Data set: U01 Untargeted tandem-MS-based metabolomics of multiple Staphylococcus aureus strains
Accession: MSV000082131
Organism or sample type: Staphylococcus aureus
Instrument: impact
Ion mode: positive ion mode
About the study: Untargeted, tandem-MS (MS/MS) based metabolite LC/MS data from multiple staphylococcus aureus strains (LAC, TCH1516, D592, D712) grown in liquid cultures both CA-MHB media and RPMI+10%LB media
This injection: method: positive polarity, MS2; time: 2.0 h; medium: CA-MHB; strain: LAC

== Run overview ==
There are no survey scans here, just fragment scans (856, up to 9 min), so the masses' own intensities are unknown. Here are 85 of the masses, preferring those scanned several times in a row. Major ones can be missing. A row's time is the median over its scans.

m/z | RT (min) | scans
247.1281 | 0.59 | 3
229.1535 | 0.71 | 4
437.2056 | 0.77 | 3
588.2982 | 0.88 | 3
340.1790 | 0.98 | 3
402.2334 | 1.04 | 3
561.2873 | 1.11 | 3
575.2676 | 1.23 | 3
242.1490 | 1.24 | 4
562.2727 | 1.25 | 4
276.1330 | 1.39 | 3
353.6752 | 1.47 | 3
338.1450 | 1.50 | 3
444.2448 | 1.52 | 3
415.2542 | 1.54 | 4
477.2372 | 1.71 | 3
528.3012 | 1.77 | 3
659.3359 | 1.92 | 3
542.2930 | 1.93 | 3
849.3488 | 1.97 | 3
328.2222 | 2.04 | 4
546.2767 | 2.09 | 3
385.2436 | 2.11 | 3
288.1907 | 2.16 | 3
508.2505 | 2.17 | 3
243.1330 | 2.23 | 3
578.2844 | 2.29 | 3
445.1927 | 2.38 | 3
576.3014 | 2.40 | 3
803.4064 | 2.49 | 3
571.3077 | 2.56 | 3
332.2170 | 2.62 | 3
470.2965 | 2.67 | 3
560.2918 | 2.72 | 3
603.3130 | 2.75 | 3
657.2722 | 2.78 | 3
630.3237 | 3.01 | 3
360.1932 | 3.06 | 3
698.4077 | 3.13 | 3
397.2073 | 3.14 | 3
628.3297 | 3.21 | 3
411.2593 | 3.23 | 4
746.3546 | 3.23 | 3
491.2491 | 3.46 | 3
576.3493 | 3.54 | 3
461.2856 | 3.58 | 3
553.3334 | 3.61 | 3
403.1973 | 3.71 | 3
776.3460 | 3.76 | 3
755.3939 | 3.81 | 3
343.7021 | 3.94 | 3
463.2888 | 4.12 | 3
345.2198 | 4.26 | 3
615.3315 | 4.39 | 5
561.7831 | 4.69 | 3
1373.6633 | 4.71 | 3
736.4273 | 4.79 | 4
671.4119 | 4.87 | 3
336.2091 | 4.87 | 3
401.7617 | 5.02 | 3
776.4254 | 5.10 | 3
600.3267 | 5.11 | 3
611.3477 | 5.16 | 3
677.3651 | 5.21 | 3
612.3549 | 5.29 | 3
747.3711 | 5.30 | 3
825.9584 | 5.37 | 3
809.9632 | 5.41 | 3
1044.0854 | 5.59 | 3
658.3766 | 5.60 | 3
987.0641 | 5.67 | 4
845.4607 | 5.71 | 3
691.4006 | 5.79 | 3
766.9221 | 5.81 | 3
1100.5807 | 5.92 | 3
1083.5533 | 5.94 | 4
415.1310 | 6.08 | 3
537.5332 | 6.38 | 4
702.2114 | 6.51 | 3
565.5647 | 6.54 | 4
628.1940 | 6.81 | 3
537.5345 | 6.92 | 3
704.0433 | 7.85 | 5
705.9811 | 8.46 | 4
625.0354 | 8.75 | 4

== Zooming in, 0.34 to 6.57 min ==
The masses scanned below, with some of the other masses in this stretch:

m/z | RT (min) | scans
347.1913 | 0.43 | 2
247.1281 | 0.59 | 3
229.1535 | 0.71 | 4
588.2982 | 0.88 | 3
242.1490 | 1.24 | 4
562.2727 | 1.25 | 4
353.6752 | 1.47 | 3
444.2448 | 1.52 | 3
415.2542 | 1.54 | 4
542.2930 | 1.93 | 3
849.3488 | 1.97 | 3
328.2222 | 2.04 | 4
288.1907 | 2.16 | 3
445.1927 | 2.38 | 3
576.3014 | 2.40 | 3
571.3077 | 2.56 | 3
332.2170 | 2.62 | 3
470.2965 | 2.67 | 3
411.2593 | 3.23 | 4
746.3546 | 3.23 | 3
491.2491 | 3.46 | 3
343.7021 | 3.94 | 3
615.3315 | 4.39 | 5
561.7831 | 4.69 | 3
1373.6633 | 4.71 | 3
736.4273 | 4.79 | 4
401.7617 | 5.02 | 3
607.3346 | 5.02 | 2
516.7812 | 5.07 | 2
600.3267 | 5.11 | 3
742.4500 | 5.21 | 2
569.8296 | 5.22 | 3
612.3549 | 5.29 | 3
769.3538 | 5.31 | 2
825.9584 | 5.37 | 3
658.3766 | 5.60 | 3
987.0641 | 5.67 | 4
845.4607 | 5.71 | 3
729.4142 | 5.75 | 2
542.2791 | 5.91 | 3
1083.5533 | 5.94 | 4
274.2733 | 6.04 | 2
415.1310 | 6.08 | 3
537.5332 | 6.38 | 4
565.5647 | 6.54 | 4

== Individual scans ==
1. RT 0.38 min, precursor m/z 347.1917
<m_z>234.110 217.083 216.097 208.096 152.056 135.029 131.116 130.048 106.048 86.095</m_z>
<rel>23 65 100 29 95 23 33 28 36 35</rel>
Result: Ion C14H27N4O6+, likely [M+H]+ of C14H26N4O6; structure open. Estimated probability 0.93.
Peak assignments: 86.095: C5H12N+ | 131.116: C6H15N2O+ | 208.096: C11H14NO3+ | 216.097: C8H14N3O4+ | 217.083: C8H13N2O5+
Candidates for C14H26N4O6 [M+H]+, with the chance of each: Ile-Gln-Ser, CCC(C)C(N)C(=O)NC(CCC(N)=O)C(=O)NC(CO)C(=O)O 0.07 | Leu-Gln-Ser, CC(C)CC(N)C(=O)NC(CCC(N)=O)C(=O)NC(CO)C(=O)O 0.05 | other 0.88

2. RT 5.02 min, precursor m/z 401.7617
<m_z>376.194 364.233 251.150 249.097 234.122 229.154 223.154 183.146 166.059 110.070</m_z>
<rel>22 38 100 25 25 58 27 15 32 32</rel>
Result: No confident formula. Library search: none.

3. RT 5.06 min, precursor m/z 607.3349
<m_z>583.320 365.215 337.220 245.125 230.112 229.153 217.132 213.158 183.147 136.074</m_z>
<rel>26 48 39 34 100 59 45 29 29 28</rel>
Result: No confident formula. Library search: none.

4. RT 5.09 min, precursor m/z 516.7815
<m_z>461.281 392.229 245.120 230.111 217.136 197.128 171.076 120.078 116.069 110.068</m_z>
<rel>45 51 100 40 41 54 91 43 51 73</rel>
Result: By mass alone: 116.069 C5H10NO2+. No confident formula. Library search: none.

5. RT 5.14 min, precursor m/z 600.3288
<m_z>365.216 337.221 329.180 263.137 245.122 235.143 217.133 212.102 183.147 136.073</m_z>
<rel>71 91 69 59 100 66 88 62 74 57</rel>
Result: No confident formula. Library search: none.

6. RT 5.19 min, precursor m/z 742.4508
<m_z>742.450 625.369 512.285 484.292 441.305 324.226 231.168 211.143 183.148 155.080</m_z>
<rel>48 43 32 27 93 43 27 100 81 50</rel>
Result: [M+H]+ of C38H59N7O8; a weak lead is CCC(C)C(NC(=O)C(NC(=O)C1CCCN1C(=O)C(Cc1ccccc1)NC(=O)C1CCCN1C(=O)CN)C(C)CC)C(=O)NC(C(=O)O)C(C)C or something close to it. Estimated probability 0.52. Likely class: Polypeptides.
Peak assignments: 155.080: C7H11N2O2+ | 183.148: C10H19N2O+ | 211.143: C11H19N2O2+ | 324.226: C17H30N3O3+ | 441.305: C22H41N4O5+ | 742.450: C38H60N7O8+ precursor
Candidates for C38H59N7O8 [M+H]+, with the chance of each: CCC(C)C(NC(=O)C(NC(=O)C1CCCN1C(=O)C(Cc1ccccc1)NC(=O)C1CCCN1C(=O)CN)C(C)CC)C(=O)NC(C(=O)O)C(C)C 0.42 | CCC(C)C(NC(=O)C1CCCN1C(=O)C(Cc1ccccc1)NC(=O)C1CCCN1C(=O)CN)C(=O)NC(CC(C)C)C(=O)NC(C(=O)O)C(C)C 0.12 | other 0.46

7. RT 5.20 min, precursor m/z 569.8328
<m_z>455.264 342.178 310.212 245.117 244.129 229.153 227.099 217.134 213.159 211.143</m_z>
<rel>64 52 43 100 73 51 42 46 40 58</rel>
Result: No confident formula. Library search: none.

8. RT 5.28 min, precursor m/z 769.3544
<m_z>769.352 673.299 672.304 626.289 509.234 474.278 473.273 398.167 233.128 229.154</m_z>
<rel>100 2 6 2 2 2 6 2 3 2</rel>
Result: Ion C39H50N6NaO9+, likely [M+Na]+ of C39H50N6O9; structure open. This ion alone may not settle the call. Estimated probability 0.87.
Peak assignments: 672.304: C36H42N5O8+ | 769.352: C39H50N6NaO9+ precursor

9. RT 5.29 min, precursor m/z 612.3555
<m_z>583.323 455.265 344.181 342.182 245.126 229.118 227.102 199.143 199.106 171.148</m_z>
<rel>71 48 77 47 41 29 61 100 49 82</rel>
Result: No confident formula. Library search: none.

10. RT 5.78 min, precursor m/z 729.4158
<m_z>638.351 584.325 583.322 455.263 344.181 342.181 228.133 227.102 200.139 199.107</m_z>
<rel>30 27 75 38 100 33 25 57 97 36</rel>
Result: Neutral losses: C3H9NO2 to 638.351. No confident formula. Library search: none.

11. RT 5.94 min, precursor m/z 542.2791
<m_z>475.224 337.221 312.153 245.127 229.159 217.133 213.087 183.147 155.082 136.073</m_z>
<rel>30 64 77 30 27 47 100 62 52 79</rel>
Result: No confident formula. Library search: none.

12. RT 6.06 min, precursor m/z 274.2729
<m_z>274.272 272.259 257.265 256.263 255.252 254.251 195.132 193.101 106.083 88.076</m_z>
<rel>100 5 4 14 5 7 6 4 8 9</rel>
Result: Ion formula C16H36NO2+; adduct and structure open.

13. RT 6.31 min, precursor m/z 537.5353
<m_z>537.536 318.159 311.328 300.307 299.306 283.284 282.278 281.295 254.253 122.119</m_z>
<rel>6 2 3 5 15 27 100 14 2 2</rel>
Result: [M+H]+ of C34H68N2O2; a weak lead is N-[2-(hexadecanoylamino)ethyl]hexadecanamide, CCCCCCCCCCCCCCCC(=O)NCCNC(=O)CCCCCCCCCCCCCCC or something close to it. Estimated probability 0.68. Likely class: Fatty Acyls.
Peak assignments: 281.295: C18H37N2+ | 282.278: C18H36NO+ | 299.306: C18H39N2O+ | 537.536: C34H69N2O2+ precursor

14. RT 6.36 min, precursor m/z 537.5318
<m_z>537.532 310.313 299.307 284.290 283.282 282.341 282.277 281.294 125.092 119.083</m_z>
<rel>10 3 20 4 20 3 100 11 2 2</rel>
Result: [M+H]+ of C34H68N2O2; a weak lead is N-[2-(hexadecanoylamino)ethyl]hexadecanamide, CCCCCCCCCCCCCCCC(=O)NCCNC(=O)CCCCCCCCCCCCCCC or something close to it. Estimated probability 0.59. Likely class: Fatty Acyls. A better scan would help confirm this.
Peak assignments: 281.294: C18H37N2+ | 282.277: C18H36NO+ | 537.532: C34H69N2O2+ precursor

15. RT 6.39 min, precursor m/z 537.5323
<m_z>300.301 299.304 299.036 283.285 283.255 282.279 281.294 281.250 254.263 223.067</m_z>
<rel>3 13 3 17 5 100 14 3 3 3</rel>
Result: [M+H]+ of C34H68N2O2; a weak lead is N-[2-(hexadecanoylamino)ethyl]hexadecanamide, CCCCCCCCCCCCCCCC(=O)NCCNC(=O)CCCCCCCCCCCCCCC or something close to it. Estimated probability 0.67. Likely class: Fatty Acyls.
Peak assignments: 281.294: C18H37N2+ | 282.279: C18H36NO+ | 299.304: C18H39N2O+

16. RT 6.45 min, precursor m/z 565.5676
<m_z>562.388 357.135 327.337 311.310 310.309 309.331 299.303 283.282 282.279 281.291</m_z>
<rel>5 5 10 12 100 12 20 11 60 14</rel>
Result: Likely N-[2-(hexadecanoylamino)ethyl]octadecanamide, CCCCCCCCCCCCCCCCCC(=O)NCCNC(=O)CCCCCCCCCCCCCCC or a close isomer (C36H72N2O2, [M+H]+). Estimated probability 0.73. Likely class: Fatty Acyls.
Peak assignments: 281.291: C18H37N2+ | 282.279: C18H36NO+ | 299.303: C18H39N2O+ | 310.309: C20H40NO+ | 327.337: C20H43N2O+

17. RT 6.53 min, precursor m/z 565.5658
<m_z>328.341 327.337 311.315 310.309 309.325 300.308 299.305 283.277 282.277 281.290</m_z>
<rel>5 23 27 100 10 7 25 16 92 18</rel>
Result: Likely N-[2-(hexadecanoylamino)ethyl]octadecanamide, CCCCCCCCCCCCCCCCCC(=O)NCCNC(=O)CCCCCCCCCCCCCCC or a close isomer (C36H72N2O2, [M+H]+). Estimated probability 0.73. Likely class: Fatty Acyls.
Peak assignments: 282.277: C18H36NO+ | 299.305: C18H39N2O+ | 309.325: C20H41N2+ | 310.309: C20H40NO+ | 327.337: C20H43N2O+

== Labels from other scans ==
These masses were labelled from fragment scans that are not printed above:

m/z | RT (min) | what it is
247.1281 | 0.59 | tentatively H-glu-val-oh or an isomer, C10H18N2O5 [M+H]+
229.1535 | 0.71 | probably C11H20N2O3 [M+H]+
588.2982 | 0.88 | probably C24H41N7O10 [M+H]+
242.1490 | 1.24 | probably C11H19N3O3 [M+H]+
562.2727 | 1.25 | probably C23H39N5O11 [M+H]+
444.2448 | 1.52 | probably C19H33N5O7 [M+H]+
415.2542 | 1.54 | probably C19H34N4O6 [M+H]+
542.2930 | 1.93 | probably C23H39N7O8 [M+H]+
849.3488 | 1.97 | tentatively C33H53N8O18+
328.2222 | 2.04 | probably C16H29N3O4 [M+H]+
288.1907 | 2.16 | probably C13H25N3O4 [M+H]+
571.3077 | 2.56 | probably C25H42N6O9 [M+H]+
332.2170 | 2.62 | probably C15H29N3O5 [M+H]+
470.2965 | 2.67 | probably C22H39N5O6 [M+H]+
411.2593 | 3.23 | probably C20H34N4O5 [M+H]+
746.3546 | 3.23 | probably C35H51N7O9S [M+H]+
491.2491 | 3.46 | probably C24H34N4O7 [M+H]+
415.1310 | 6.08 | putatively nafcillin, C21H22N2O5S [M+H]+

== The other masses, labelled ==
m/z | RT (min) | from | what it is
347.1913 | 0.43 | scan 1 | probably C14H26N4O6 [M+H]+
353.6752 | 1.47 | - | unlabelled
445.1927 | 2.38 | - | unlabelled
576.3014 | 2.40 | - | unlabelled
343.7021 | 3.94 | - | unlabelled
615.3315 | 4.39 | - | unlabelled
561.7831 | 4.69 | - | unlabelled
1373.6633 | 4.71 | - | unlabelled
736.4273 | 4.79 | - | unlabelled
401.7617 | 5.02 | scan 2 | unlabelled
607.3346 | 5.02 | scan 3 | unlabelled
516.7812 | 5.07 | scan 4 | unlabelled
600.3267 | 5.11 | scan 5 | unlabelled
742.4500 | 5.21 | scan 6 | tentatively CCC(C)C(NC(=O)C(NC(=O)C1CCCN1C(=O)C(Cc1ccccc1)NC(=O)C1CCCN1C(=O)CN)C(C)CC)C(=O)NC(C(=O)O)C(C)C or an isomer, C38H59N7O8 [M+H]+
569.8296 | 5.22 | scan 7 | unlabelled
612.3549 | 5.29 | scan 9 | unlabelled
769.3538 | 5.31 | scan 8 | probably C39H50N6O9 [M+Na]+
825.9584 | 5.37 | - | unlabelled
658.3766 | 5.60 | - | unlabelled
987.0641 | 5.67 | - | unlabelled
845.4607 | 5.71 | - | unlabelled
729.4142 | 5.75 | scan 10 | unlabelled
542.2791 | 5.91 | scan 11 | unlabelled
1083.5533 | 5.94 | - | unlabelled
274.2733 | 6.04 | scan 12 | probably C16H36NO2+
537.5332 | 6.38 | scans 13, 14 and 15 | tentatively N-[2-(hexadecanoylamino)ethyl]hexadecanamide or an isomer, C34H68N2O2 [M+H]+, usually a lab contaminant
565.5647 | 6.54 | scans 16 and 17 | likely N-[2-(hexadecanoylamino)ethyl]octadecanamide or an isomer, C36H72N2O2 [M+H]+, usually a lab contaminant